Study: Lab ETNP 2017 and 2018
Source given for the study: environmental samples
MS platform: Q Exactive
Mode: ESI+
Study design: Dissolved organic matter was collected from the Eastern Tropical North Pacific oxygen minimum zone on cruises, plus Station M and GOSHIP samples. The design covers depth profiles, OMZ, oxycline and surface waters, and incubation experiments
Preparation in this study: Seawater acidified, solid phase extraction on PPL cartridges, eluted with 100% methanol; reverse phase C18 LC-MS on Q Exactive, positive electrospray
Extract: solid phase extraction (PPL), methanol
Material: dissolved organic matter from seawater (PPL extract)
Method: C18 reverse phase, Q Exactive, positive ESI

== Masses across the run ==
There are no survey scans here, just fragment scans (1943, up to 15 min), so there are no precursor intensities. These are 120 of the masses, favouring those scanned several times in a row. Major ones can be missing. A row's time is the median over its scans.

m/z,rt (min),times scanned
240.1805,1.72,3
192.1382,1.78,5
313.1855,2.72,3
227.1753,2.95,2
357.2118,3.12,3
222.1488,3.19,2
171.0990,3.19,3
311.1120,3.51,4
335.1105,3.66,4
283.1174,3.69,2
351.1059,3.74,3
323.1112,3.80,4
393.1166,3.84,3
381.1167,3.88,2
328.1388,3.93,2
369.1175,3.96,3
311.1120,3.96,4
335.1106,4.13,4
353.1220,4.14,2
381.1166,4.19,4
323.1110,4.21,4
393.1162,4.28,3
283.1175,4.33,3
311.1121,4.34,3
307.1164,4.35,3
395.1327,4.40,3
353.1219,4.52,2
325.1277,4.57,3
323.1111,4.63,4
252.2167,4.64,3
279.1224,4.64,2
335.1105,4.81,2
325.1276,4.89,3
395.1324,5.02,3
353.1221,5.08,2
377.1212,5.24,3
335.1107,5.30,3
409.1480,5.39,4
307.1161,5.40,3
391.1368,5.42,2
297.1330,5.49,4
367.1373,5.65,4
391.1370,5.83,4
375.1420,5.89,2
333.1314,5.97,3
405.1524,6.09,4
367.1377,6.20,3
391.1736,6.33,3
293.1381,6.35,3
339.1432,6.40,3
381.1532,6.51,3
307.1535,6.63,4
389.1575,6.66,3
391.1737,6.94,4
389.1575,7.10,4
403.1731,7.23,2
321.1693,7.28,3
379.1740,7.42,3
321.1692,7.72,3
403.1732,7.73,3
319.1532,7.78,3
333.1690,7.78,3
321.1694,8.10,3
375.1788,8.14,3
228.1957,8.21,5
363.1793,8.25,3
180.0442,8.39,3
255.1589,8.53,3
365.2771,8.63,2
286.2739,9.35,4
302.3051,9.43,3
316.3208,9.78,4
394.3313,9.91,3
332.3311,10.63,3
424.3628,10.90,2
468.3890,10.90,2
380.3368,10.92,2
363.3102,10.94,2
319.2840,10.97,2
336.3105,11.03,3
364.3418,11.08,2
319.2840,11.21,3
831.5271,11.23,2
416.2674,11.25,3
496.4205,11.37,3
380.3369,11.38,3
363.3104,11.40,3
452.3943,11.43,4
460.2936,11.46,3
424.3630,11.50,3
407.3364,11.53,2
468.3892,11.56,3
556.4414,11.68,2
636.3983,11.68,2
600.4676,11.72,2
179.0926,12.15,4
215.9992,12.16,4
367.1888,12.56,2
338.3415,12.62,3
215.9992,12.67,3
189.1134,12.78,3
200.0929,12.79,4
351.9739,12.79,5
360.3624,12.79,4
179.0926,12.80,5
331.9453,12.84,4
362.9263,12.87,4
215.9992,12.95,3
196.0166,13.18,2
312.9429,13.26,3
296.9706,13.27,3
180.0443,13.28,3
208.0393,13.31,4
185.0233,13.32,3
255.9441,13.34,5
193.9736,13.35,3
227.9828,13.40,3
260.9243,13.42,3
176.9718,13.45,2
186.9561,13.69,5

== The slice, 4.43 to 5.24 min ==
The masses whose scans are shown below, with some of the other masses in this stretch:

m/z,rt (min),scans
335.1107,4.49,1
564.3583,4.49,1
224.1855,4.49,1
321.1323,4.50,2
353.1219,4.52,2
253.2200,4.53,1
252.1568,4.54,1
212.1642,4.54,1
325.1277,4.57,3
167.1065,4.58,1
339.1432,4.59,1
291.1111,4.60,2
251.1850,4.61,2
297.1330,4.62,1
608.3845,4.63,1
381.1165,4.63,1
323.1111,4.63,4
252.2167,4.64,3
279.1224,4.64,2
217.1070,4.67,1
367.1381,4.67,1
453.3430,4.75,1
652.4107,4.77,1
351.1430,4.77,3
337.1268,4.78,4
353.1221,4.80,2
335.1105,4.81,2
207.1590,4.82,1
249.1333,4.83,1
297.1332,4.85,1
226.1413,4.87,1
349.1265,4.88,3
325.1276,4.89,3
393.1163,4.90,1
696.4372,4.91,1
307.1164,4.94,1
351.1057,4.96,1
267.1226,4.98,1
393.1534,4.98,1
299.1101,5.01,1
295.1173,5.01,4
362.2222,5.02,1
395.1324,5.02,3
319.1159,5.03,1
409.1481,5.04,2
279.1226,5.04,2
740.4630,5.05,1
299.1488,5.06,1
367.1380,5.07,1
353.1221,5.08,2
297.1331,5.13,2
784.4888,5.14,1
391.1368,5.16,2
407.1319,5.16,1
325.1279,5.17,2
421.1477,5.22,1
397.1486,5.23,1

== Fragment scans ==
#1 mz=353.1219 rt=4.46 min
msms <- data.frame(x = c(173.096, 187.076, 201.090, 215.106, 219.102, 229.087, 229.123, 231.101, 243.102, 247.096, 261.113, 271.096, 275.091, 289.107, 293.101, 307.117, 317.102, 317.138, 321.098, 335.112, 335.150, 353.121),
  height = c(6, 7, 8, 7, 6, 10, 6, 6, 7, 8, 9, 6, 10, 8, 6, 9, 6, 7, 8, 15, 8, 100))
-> Composition C17H21O8+; not identified further.
Assigned peaks: 173.096 = C12H13O+ (C5H8O7 lost) | 187.076 = C12H11O2+ (C5H10O6 lost) | 215.106 = C14H15O2+ (C3H6O6 lost) | 219.102 = C13H15O3+ (C4H6O5 lost) | 229.087 = C14H13O3+ (C3H8O5 lost) | 229.123 = C15H17O2+ (C2H4O6 lost) | 231.101 = C14H15O3+ (C3H6O5 lost) | 243.102 = C15H15O3+ (C2H6O5 lost) | 247.096 = C14H15O4+ (C3H6O4 lost) | 261.113 = C15H17O4+ (C2H4O4 lost) | 271.096 = C16H15O4+ | 275.091 = C15H15O5+ (C2H6O3 lost) | 289.107 = C16H17O5+ (CH2O2 + H2O lost) | 293.101 = C15H17O6+ (C2H4O2 lost) | 307.117 = C16H19O6+ (CH2O2 lost) | 317.102 = C17H17O6+ (2 H2O lost) | 321.098 = C16H17O7+ (CH4O lost) | 335.112 = C17H19O7+ (H2O lost) | 353.121 = C17H21O8+ precursor

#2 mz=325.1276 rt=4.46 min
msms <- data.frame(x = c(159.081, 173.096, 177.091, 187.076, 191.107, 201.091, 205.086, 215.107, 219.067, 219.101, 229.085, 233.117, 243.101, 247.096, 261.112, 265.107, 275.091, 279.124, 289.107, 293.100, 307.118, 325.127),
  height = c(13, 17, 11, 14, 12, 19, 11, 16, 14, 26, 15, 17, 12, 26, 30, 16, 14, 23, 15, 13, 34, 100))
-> Likely formula C16H20O7 ([M+H]+, ion C16H21O7+).
Assigned peaks: 159.081 = C11H11O+ (C5H10O6 lost) | 173.096 = C12H13O+ (C4H8O6 lost) | 177.091 = C11H13O2+ (C5H8O5 lost) | 187.076 = C12H11O2+ (C4H10O5 lost) | 191.107 = C12H15O2+ (C4H6O5 lost) | 201.091 = C13H13O2+ (C3H8O5 lost) | 205.086 = C12H13O3+ (C4H8O4 lost) | 215.107 = C14H15O2+ (C2H6O5 lost) | 219.101 = C13H15O3+ (C3H6O4 lost) | 233.117 = C14H17O3+ (C2H4O4 lost) | 243.101 = C15H15O3+ | 247.096 = C14H15O4+ (C2H6O3 lost) | 261.112 = C15H17O4+ (CH2O2 + H2O lost) | 265.107 = C14H17O5+ (C2H4O2 lost) | 275.091 = C15H15O5+ | 279.124 = C15H19O5+ (CH2O2 lost) | 289.107 = C16H17O5+ (2 H2O lost) | 307.118 = C16H19O6+ (H2O lost) | 325.127 = C16H21O7+ precursor

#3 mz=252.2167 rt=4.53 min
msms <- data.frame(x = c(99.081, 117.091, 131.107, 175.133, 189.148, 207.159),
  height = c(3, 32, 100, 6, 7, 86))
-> Likely formula C12H26O4 ([M+NH4]+, ion C12H30NO4+).
Assigned peaks: 117.091 = C6H13O2+ | 131.107 = C7H15O2+ | 175.133 = C9H19O3+ | 189.148 = C10H21O3+ | 207.159 = C10H23O4+ (C2H7N lost)

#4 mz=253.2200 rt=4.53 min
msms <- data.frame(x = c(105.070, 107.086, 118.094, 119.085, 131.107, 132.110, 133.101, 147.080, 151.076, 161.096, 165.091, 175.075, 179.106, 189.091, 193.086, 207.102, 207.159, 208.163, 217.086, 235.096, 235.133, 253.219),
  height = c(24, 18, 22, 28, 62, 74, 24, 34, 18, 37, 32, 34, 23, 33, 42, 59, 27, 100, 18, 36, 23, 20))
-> Composition C12H30NO4+; not identified further. What was isolated is the M+1 isotope of that ion.

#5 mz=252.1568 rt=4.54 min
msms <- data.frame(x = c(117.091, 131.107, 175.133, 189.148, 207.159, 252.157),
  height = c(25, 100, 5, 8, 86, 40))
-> Ion formula probably C12H23NNaO3+. Another ion of the same compound would help confirm this.
Assigned peaks: 117.091 = C6H13O2+ (C6H10NNaO lost) | 131.107 = C7H15O2+ (C5H8NNaO lost) | 175.133 = C9H19O3+ (C3H4NNa lost) | 189.148 = C10H21O3+ (C2H2NNa lost) | 252.157 = C12H23NNaO3+ precursor

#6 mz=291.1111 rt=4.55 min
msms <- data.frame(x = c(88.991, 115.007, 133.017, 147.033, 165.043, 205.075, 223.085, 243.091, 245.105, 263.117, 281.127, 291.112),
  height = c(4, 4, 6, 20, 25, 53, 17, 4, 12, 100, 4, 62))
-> Probably not a sample metabolite as such: calcium adduct ion, CaC11H23O6+.

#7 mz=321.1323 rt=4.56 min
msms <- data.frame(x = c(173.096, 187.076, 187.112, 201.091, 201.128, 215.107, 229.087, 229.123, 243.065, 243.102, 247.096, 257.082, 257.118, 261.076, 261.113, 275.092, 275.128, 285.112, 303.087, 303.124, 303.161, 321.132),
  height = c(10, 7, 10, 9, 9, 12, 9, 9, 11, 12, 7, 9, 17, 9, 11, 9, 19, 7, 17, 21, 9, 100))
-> Likely formula C17H20O6 ([M+H]+, ion C17H21O6+).
Assigned peaks: 173.096 = C12H13O+ (C5H8O5 lost) | 187.076 = C12H11O2+ (C5H10O4 lost) | 187.112 = C13H15O+ (C4H6O5 lost) | 201.091 = C13H13O2+ (C4H8O4 lost) | 201.128 = C14H17O+ (C3H4O5 lost) | 215.107 = C14H15O2+ (C3H6O4 lost) | 229.087 = C14H13O3+ (C3H8O3 lost) | 229.123 = C15H17O2+ (C2H4O4 lost) | 243.065 = C14H11O4+ | 243.102 = C15H15O3+ (C2H6O3 lost) | 247.096 = C14H15O4+ (C3H6O2 lost) | 257.082 = C15H13O4+ | 257.118 = C16H17O3+ (CH2O2 + H2O lost) | 261.076 = C14H13O5+ (C3H8O lost) | 261.113 = C15H17O4+ (C2H4O2 lost) | 275.092 = C15H15O5+ (C2H6O lost) | 275.128 = C16H19O4+ (CH2O2 lost) | 285.112 = C17H17O4+ (2 H2O lost) | 303.124 = C17H19O5+ (H2O lost) | 321.132 = C17H21O6+ precursor

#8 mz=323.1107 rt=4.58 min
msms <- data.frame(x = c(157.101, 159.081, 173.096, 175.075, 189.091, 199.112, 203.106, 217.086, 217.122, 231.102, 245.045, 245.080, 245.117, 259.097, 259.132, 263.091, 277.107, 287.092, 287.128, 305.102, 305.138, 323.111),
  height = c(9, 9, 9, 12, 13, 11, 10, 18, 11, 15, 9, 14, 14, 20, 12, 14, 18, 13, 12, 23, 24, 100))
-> Ion formula probably C14H20NaO7+. Another ion of the same compound would help confirm this.
Assigned peaks: 157.101 = C12H13+ | 159.081 = C11H11O+ | 173.096 = C12H13O+ | 175.075 = C11H11O2+ | 189.091 = C12H13O2+ | 203.106 = C13H15O2+ | 217.086 = C13H13O3+ | 231.102 = C14H15O3+ | 245.080 = C14H13O4+ | 263.091 = C14H15O5+ | 323.111 = C14H20NaO7+ precursor

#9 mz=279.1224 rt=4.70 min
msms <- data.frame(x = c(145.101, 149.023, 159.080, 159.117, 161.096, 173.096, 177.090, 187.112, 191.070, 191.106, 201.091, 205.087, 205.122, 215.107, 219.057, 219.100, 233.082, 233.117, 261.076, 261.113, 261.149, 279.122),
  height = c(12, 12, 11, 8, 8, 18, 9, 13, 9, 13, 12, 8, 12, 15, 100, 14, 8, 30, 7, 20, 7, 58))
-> Composition C15H19O5+; not identified further.
Assigned peaks: 145.101 = C11H13+ (C4H6O5 lost) | 149.023 = C8H5O3+ (C7H14O2 lost) | 159.080 = C11H11O+ (C4H8O4 lost) | 159.117 = C12H15+ (C3H4O5 lost) | 161.096 = C11H13O+ (C4H6O4 lost) | 173.096 = C12H13O+ (C3H6O4 lost) | 177.090 = C11H13O2+ (C4H6O3 lost) | 187.112 = C13H15O+ (C2H4O4 lost) | 191.070 = C11H11O3+ (C4H8O2 lost) | 191.106 = C12H15O2+ (C3H4O3 lost) | 201.091 = C13H13O2+ (C2H6O3 lost) | 205.087 = C12H13O3+ (C3H6O2 lost) | 205.122 = C13H17O2+ (C2H2O3 lost) | 215.107 = C14H15O2+ (CH2O2 + H2O lost) | 233.082 = C13H13O4+ (C2H6O lost) | 233.117 = C14H17O3+ (CH2O2 lost) | 261.113 = C15H17O4+ (H2O lost) | 279.122 = C15H19O5+ precursor

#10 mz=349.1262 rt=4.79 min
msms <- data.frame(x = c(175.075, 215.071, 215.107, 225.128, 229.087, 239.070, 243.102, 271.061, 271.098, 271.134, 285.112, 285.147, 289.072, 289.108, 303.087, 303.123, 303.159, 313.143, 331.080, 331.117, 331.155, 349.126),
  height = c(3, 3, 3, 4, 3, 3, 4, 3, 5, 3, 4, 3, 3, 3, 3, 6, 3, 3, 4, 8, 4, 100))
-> Ion formula probably C16H22NaO7+. Another ion of the same compound would help confirm this.

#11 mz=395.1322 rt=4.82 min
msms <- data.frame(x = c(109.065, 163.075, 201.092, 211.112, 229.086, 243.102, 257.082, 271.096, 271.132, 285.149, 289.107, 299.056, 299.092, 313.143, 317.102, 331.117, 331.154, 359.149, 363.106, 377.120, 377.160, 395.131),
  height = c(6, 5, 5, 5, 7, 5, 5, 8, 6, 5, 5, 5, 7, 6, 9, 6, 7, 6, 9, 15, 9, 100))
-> Likely formula C19H22O9 ([M+H]+, ion C19H23O9+). This scan alone may not settle the call.
Assigned peaks: 109.065 = C7H9O+ | 163.075 = C10H11O2+ | 201.092 = C13H13O2+ (C6H10O7 lost) | 211.112 = C15H15O+ (C4H8O8 lost) | 229.086 = C14H13O3+ (C5H10O6 lost) | 243.102 = C15H15O3+ (C4H8O6 lost) | 271.096 = C16H15O4+ (C3H8O5 lost) | 271.132 = C17H19O3+ (C2H4O6 lost) | 289.107 = C16H17O5+ (C3H6O4 lost) | 299.092 = C17H15O5+ | 317.102 = C17H17O6+ (C2H6O3 lost) | 331.117 = C18H19O6+ (CH2O2 + H2O lost) | 363.106 = C18H19O8+ (CH4O lost) | 395.131 = C19H23O9+ precursor

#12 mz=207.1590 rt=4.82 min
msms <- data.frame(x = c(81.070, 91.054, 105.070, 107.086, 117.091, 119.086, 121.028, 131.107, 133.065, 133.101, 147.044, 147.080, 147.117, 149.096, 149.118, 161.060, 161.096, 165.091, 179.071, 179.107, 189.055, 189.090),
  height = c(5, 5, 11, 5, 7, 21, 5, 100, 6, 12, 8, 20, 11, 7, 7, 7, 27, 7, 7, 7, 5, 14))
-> Likely formula C10H22O4 ([M+H]+, ion C10H23O4+). Likely class: Organooxygen compounds.
Assigned peaks: 81.070 = C6H9+ | 91.054 = C7H7+ | 105.070 = C8H9+ | 107.086 = C8H11+ | 117.091 = C6H13O2+ (C4H10O2 lost) | 119.086 = C9H11+ | 131.107 = C7H15O2+ (C3H8O2 lost) | 149.118 = C7H17O3+ (C3H6O lost)

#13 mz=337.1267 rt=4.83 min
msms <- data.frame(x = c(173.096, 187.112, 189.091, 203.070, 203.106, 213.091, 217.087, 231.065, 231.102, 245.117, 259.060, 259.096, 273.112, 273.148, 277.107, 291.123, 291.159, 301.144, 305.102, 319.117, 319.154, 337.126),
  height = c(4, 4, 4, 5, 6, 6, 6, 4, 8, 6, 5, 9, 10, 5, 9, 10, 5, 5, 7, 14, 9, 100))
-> Composition C17H21O7+; not identified further.
Assigned peaks: 173.096 = C12H13O+ (C5H8O6 lost) | 187.112 = C13H15O+ (C4H6O6 lost) | 189.091 = C12H13O2+ (C5H8O5 lost) | 203.070 = C12H11O3+ (C5H10O4 lost) | 203.106 = C13H15O2+ (C4H6O5 lost) | 213.091 = C14H13O2+ (C3H8O5 lost) | 217.087 = C13H13O3+ (C4H8O4 lost) | 231.065 = C13H11O4+ (C4H10O3 lost) | 231.102 = C14H15O3+ (C3H6O4 lost) | 245.117 = C15H17O3+ (C2H4O4 lost) | 259.060 = C14H11O5+ | 259.096 = C15H15O4+ (C2H6O3 lost) | 273.112 = C16H17O4+ (CH2O2 + H2O lost) | 277.107 = C15H17O5+ (C2H4O2 lost) | 291.123 = C16H19O5+ (CH2O2 lost) | 305.102 = C16H17O6+ (CH4O lost) | 319.117 = C17H19O6+ (H2O lost) | 337.126 = C17H21O7+ precursor

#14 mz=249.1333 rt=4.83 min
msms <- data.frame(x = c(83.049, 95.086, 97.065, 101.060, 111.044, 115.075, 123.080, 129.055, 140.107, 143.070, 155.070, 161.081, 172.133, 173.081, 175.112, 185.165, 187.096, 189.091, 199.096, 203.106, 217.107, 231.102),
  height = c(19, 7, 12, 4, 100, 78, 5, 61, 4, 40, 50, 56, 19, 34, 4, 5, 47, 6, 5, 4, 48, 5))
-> Likely formula C11H20O6 ([M+H]+, ion C11H21O6+).
Ranked candidates for C11H20O6 [M+H]+: 6-O-[2-(2-hydroxyethoxy)ethyl] 1-O-methyl hexanedioate, COC(=O)CCCCC(=O)OCCOCCO (in silico) (0.13) | O=C(O)CCCCCC(=O)OCCOCCO (in silico) (0.04) | none of these (0.83)
Assigned peaks: 83.049 = C5H7O+ (C6H14O5 lost) | 95.086 = C7H11+ (C4H10O6 lost) | 97.065 = C6H9O+ (C5H12O5 lost) | 101.060 = C5H9O2+ (C6H12O4 lost) | 111.044 = C6H7O2+ | 115.075 = C6H11O2+ (C5H10O4 lost) | 123.080 = C8H11O+ | 129.055 = C6H9O3+ (C5H12O3 lost) | 143.070 = C7H11O3+ (C4H10O3 lost) | 155.070 = C8H11O3+ | 161.081 = C7H13O4+ (C4H8O2 lost) | 173.081 = C8H13O4+ (C3H8O2 lost) | 187.096 = C9H15O4+ (C2H6O2 lost) | 199.096 = C10H15O4+ | 217.107 = C10H17O5+ (CH4O lost)

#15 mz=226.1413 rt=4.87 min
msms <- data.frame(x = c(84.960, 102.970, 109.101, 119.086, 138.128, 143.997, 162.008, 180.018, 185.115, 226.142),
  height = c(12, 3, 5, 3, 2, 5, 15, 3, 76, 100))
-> Ion formula probably C10H21NNaO3+. Another ion of the same compound would help confirm this.
Assigned peaks: 109.101 = C8H13+ | 185.115 = C8H18NaO3+ (C2H3N lost) | 226.142 = C10H21NNaO3+ precursor

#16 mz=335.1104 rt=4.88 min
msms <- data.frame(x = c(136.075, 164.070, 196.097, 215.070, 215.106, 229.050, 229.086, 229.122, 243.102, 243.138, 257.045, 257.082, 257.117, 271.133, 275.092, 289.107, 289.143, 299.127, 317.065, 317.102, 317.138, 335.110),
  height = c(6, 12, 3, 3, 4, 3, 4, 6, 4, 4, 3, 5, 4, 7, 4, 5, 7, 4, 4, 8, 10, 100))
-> Probably not a sample metabolite as such: calcium adduct ion, CaC15H23N2O2S+.

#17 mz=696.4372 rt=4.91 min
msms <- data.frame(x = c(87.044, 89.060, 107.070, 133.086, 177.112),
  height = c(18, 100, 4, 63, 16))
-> [M+NH4]+ of C30H62O16, probably HO-PEG15-OH, OCCOCCOCCOCCOCCOCCOCCOCCOCCOCCOCCOCCOCCOCCOCCO.
Ranked candidates for C30H62O16 [M+NH4]+: HO-PEG15-OH, OCCOCCOCCOCCOCCOCCOCCOCCOCCOCCOCCOCCOCCOCCOCCO (0.89) | none of these (0.11)
Assigned peaks: 87.044 = C4H7O2+ | 89.060 = C4H9O2+ (piece *CCOCCO) | 133.086 = C6H13O3+ (piece *CCOCCOCCO) | 177.112 = C8H17O4+ (piece *CCOCCOCCOCCO)

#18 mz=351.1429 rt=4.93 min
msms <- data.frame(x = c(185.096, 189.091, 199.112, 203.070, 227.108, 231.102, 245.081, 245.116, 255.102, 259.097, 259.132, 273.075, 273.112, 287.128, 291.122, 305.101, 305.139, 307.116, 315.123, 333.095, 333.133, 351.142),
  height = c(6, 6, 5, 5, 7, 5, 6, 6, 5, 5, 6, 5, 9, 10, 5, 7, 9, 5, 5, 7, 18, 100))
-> Likely formula C18H22O7 ([M+H]+, ion C18H23O7+).
Assigned peaks: 185.096 = C13H13O+ (C5H10O6 lost) | 189.091 = C12H13O2+ (C6H10O5 lost) | 199.112 = C14H15O+ (C4H8O6 lost) | 203.070 = C12H11O3+ (C6H12O4 lost) | 227.108 = C15H15O2+ (C3H8O5 lost) | 231.102 = C14H15O3+ (C4H8O4 lost) | 245.081 = C14H13O4+ (C4H10O3 lost) | 245.116 = C15H17O3+ (C3H6O4 lost) | 255.102 = C16H15O3+ | 259.097 = C15H15O4+ (C3H8O3 lost) | 259.132 = C16H19O3+ (C2H4O4 lost) | 273.075 = C15H13O5+ | 273.112 = C16H17O4+ (C2H6O3 lost) | 287.128 = C17H19O4+ (CH2O2 + H2O lost) | 291.122 = C16H19O5+ (C2H4O2 lost) | 305.101 = C16H17O6+ (C2H6O lost) | 305.139 = C17H21O5+ (CH2O2 lost) | 315.123 = C18H19O5+ (2 H2O lost) | 333.133 = C18H21O6+ (H2O lost) | 351.142 = C18H23O7+ precursor

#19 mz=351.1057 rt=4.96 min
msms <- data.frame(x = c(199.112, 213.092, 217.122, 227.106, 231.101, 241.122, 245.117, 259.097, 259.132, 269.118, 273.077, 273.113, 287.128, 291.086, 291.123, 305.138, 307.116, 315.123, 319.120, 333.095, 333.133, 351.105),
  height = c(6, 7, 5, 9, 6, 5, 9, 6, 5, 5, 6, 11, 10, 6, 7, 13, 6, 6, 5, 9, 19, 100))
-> Precursor loses H2O to 333.095, CO2 to 307.116, C2H4O2 to 291.086.

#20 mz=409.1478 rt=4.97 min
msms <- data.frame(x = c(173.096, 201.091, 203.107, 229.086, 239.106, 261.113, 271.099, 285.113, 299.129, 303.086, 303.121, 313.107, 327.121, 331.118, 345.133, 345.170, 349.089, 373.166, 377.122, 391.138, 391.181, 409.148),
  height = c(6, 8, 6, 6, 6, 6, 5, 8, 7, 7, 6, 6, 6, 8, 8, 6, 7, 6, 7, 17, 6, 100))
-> Likely formula C20H24O9 ([M+H]+, ion C20H25O9+). This scan alone may not settle the call.
Assigned peaks: 173.096 = C12H13O+ | 201.091 = C13H13O2+ | 203.107 = C13H15O2+ | 229.086 = C14H13O3+ (C6H12O6 lost) | 239.106 = C16H15O2+ (C4H10O7 lost) | 261.113 = C15H17O4+ (C5H8O5 lost) | 285.113 = C17H17O4+ (C3H8O5 lost) | 303.086 = C16H15O6+ (C4H10O3 lost) | 313.107 = C18H17O5+ | 331.118 = C18H19O6+ (C2H6O3 lost) | 345.133 = C19H21O6+ (CH2O2 + H2O lost) | 377.122 = C19H21O8+ (CH4O lost) | 391.138 = C20H23O8+ (H2O lost) | 409.148 = C20H25O9+ precursor

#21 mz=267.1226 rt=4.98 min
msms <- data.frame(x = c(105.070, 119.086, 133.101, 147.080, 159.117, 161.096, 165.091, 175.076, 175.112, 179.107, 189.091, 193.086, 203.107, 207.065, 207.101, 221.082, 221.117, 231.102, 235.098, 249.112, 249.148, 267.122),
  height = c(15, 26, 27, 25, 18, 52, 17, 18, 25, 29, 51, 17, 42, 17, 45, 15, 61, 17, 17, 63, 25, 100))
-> Level 3: related to the [M+H-H2O]+ ion of artemisinin, CC1CCC2C(C)C(=O)OC3OC4(C)CCC1C32OO4, with +O -CH2 (+1.9793 Da). That gives C14H19O5+. Treat the relationship as a lead only.
Assigned peaks: 105.070 = C8H9+ (C6H10O5 lost) | 119.086 = C9H11+ (C5H8O5 lost) | 133.101 = C10H13+ (C4H6O5 lost) | 147.080 = C10H11O+ (C4H8O4 lost) | 159.117 = C12H15+ (C2H4O5 lost) | 161.096 = C11H13O+ (C3H6O4 lost) | 165.091 = C10H13O2+ (C4H6O3 lost) | 175.076 = C11H11O2+ (C3H8O3 lost) | 175.112 = C12H15O+ (C2H4O4 lost) | 179.107 = C11H15O2+ (C3H4O3 lost) | 189.091 = C12H13O2+ (C2H6O3 lost) | 193.086 = C11H13O3+ (C3H6O2 lost) | 203.107 = C13H15O2+ (CH2O2 + H2O lost) | 207.101 = C12H15O3+ (C2H4O2 lost) | 221.117 = C13H17O3+ (CH2O2 lost) | 231.102 = C14H15O3+ (2 H2O lost) | 249.112 = C14H17O4+ (H2O lost) | 267.122 = C14H19O5+ precursor

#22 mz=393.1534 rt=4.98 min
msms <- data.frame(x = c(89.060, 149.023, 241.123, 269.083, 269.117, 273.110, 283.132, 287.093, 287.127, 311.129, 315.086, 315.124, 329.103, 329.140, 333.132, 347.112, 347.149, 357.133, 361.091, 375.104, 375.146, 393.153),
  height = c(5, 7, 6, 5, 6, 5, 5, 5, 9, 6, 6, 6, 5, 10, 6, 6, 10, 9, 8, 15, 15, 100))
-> Likely formula C20H24O8 ([M+H]+, ion C20H25O8+). This scan alone may not settle the call.
Ranked candidates for C20H24O8 [M+H]+: CC1C(=O)OC2CC34C5CC(C(C)(C)C)C36CC(=O)OC6OC4(C(=O)O5)C21O (0.07) | CC1C(C)C23C(OC(=O)C2O)OC24C(=O)OC1C32C(C)C1OC(=O)C(C)C14C (0.04) | CC1C(=O)OC2CC34C5CC(C(C)(C)C)C36C(OC(=O)C6O)OC4(C(=O)O5)C21 (0.03) | none of these (0.86)
Assigned peaks: 89.060 = C4H9O2+ | 149.023 = C8H5O3+ | 241.123 = C16H17O2+ (C4H8O6 lost) | 269.117 = C17H17O3+ (C3H8O5 lost) | 283.132 = C18H19O3+ (C2H6O5 lost) | 287.127 = C17H19O4+ (C3H6O4 lost) | 315.086 = C17H15O6+ | 329.103 = C18H17O6+ | 333.132 = C18H21O6+ (C2H4O2 lost) | 347.112 = C18H19O7+ (C2H6O lost) | 347.149 = C19H23O6+ (CH2O2 lost) | 357.133 = C20H21O6+ (2 H2O lost) | 393.153 = C20H25O8+ precursor

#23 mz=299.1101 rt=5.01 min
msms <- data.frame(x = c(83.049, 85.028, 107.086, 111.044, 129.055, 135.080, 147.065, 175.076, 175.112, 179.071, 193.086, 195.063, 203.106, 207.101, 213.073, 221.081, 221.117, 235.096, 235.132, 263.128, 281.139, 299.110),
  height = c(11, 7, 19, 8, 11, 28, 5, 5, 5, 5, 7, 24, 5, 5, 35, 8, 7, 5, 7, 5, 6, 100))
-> Likely formula C12H20O7 ([M+Na]+, ion C12H20NaO7+). This scan alone may not settle the call.
Ranked candidates for C12H20O7 [M+Na]+: 3R-[3R-(3R-Hydroxybutyryloxy)-butyryloxy)buteric acid, CC(O)CC(=O)OC(C)CC(=O)OC(C)CC(=O)O (0.44) | none of these (0.56)
Assigned peaks: 83.049 = C5H7O+ | 85.028 = C4H5O2+ | 107.086 = C8H11+ (C4H9NaO7 lost) | 111.044 = C6H7O2+ (C6H13NaO5 lost) | 129.055 = C6H9O3+ (C6H11NaO4 lost) | 135.080 = C9H11O+ | 147.065 = C6H11O4+ (C6H9NaO3 lost) | 175.076 = C11H11O2+ | 179.071 = C10H11O3+ | 193.086 = C11H13O3+ | 195.063 = C8H12NaO4+ (C4H8O3 lost) | 207.101 = C12H15O3+ | 213.073 = C8H14NaO5+ (C4H6O2 lost) | 221.081 = C12H13O4+ | 299.110 = C12H20NaO7+ precursor

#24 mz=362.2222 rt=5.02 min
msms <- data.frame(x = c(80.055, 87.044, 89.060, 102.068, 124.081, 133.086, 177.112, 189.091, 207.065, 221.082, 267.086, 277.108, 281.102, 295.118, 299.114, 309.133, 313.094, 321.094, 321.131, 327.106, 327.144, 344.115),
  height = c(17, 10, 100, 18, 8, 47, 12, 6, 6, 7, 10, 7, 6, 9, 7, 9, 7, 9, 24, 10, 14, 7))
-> Small ions: 133.086 C6H13O3+, 89.060 C4H9O2+, 87.044 C4H7O2+.

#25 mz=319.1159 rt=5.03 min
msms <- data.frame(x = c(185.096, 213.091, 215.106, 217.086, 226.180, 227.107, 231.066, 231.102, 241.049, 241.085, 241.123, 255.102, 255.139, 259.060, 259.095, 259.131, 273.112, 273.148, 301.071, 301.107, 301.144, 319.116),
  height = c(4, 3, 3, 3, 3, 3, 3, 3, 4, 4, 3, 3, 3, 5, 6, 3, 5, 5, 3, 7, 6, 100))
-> Precursor loses C2H4O2 to 259.095.

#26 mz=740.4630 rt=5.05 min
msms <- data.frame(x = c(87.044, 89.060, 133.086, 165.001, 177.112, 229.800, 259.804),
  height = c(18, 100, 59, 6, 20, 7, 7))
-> [M+NH4]+ of C32H66O17, probably HO-PEG16-OH, OCCOCCOCCOCCOCCOCCOCCOCCOCCOCCOCCOCCOCCOCCOCCOCCO.
Ranked candidates for C32H66O17 [M+NH4]+: HO-PEG16-OH, OCCOCCOCCOCCOCCOCCOCCOCCOCCOCCOCCOCCOCCOCCOCCOCCO (0.83) | none of these (0.17)
Assigned peaks: 87.044 = C4H7O2+ | 89.060 = C4H9O2+ (piece *CCOCCO) | 133.086 = C6H13O3+ (piece *CCOCCOCCO) | 177.112 = C8H17O4+ (piece *CCOCCOCCOCCO)

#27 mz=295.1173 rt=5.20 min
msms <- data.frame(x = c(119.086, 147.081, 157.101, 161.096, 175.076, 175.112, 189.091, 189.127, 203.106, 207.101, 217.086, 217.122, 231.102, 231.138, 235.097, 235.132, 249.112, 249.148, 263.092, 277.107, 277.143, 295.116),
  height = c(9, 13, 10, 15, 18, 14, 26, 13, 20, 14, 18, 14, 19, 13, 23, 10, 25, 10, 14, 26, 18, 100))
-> Composition C15H19O6+; not identified further.
Assigned peaks: 119.086 = C9H11+ (C6H8O6 lost) | 147.081 = C10H11O+ (C5H8O5 lost) | 157.101 = C12H13+ (C3H6O6 lost) | 161.096 = C11H13O+ (C4H6O5 lost) | 175.076 = C11H11O2+ (C4H8O4 lost) | 175.112 = C12H15O+ (C3H4O5 lost) | 189.091 = C12H13O2+ (C3H6O4 lost) | 189.127 = C13H17O+ (C2H2O5 lost) | 203.106 = C13H15O2+ (C2H4O4 lost) | 207.101 = C12H15O3+ (C3H4O3 lost) | 217.086 = C13H13O3+ (C2H6O3 lost) | 217.122 = C14H17O2+ (CH2O4 lost) | 231.102 = C14H15O3+ (CH2O2 + H2O lost) | 235.097 = C13H15O4+ (C2H4O2 lost) | 249.112 = C14H17O4+ (CH2O2 lost) | 263.092 = C14H15O5+ (CH4O lost) | 277.107 = C15H17O5+ (H2O lost) | 295.116 = C15H19O6+ precursor

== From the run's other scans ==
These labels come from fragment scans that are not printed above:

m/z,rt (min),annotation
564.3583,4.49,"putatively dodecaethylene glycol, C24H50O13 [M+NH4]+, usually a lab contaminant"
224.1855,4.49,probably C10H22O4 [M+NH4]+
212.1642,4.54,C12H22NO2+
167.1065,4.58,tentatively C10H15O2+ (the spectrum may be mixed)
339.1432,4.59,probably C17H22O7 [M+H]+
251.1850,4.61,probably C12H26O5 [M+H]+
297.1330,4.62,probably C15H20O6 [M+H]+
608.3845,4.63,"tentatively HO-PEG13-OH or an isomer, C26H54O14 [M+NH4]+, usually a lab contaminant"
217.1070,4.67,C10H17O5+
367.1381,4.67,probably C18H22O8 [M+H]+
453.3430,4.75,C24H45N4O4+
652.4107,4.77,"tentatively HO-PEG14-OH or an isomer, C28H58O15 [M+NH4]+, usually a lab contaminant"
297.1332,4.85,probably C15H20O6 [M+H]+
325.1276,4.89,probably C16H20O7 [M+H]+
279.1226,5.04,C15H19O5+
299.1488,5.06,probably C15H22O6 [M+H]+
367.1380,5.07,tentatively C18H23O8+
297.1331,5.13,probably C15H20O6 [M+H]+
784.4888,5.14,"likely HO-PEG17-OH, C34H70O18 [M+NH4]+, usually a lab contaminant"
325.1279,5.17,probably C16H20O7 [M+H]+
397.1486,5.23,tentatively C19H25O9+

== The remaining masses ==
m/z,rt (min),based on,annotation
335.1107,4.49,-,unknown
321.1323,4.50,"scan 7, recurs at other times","probably C17H20O6 [M+H]+ (perhaps background, or a peak's tail)"
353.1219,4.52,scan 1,C17H21O8+
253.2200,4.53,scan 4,perhaps an isotope peak of C12H30NO4+
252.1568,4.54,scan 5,tentatively C12H23NNaO3+
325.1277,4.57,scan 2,probably C16H20O7 [M+H]+
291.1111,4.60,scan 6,probably a calcium adduct ion
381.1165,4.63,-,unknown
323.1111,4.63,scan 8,tentatively C14H20NaO7+
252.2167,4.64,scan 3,probably C12H26O4 [M+NH4]+
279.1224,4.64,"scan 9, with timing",probably [M+H-H2O]+ of the molecule that gives 297.1330 (C15H20O6)
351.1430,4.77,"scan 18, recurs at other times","probably C18H22O7 [M+H]+ (perhaps background, or a peak's tail)"
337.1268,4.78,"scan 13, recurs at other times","C17H21O7+ (perhaps background, or a peak's tail)"
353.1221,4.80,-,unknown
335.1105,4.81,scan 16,probably a calcium adduct ion
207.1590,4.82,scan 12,probably C10H22O4 [M+H]+
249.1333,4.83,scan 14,probably C11H20O6 [M+H]+
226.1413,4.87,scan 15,tentatively C10H21NNaO3+
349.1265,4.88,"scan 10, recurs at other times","tentatively C16H22NaO7+ (perhaps background, or a peak's tail)"
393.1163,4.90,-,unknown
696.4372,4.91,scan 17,"likely HO-PEG15-OH, C30H62O16 [M+NH4]+, usually a lab contaminant"
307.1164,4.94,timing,probably [M+H-H2O]+ of the molecule that gives 325.1276 (C16H20O7)
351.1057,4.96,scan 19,unknown
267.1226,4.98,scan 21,C14H19O5+
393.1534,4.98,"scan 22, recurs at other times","probably C20H24O8 [M+H]+ (perhaps background, or a peak's tail)"
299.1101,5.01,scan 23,probably C12H20O7 [M+Na]+
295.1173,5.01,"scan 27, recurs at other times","C15H19O6+ (perhaps background, or a peak's tail)"
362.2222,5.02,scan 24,unknown
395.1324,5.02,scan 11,probably C19H22O9 [M+H]+
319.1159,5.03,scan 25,unknown
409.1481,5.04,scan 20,probably C20H24O9 [M+H]+
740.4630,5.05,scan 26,"likely HO-PEG16-OH, C32H66O17 [M+NH4]+, usually a lab contaminant"
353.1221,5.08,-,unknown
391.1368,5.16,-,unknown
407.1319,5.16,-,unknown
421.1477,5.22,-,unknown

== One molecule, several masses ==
- At 4.62 min, 2 masses probably come from one molecule, C15H20O6: 297.1330 [M+H]+ and 279.1224 [M+H-H2O]+.
- At 4.89 min, 2 masses probably come from one molecule, C16H20O7: 325.1276 [M+H]+ and 307.1164 [M+H-H2O]+.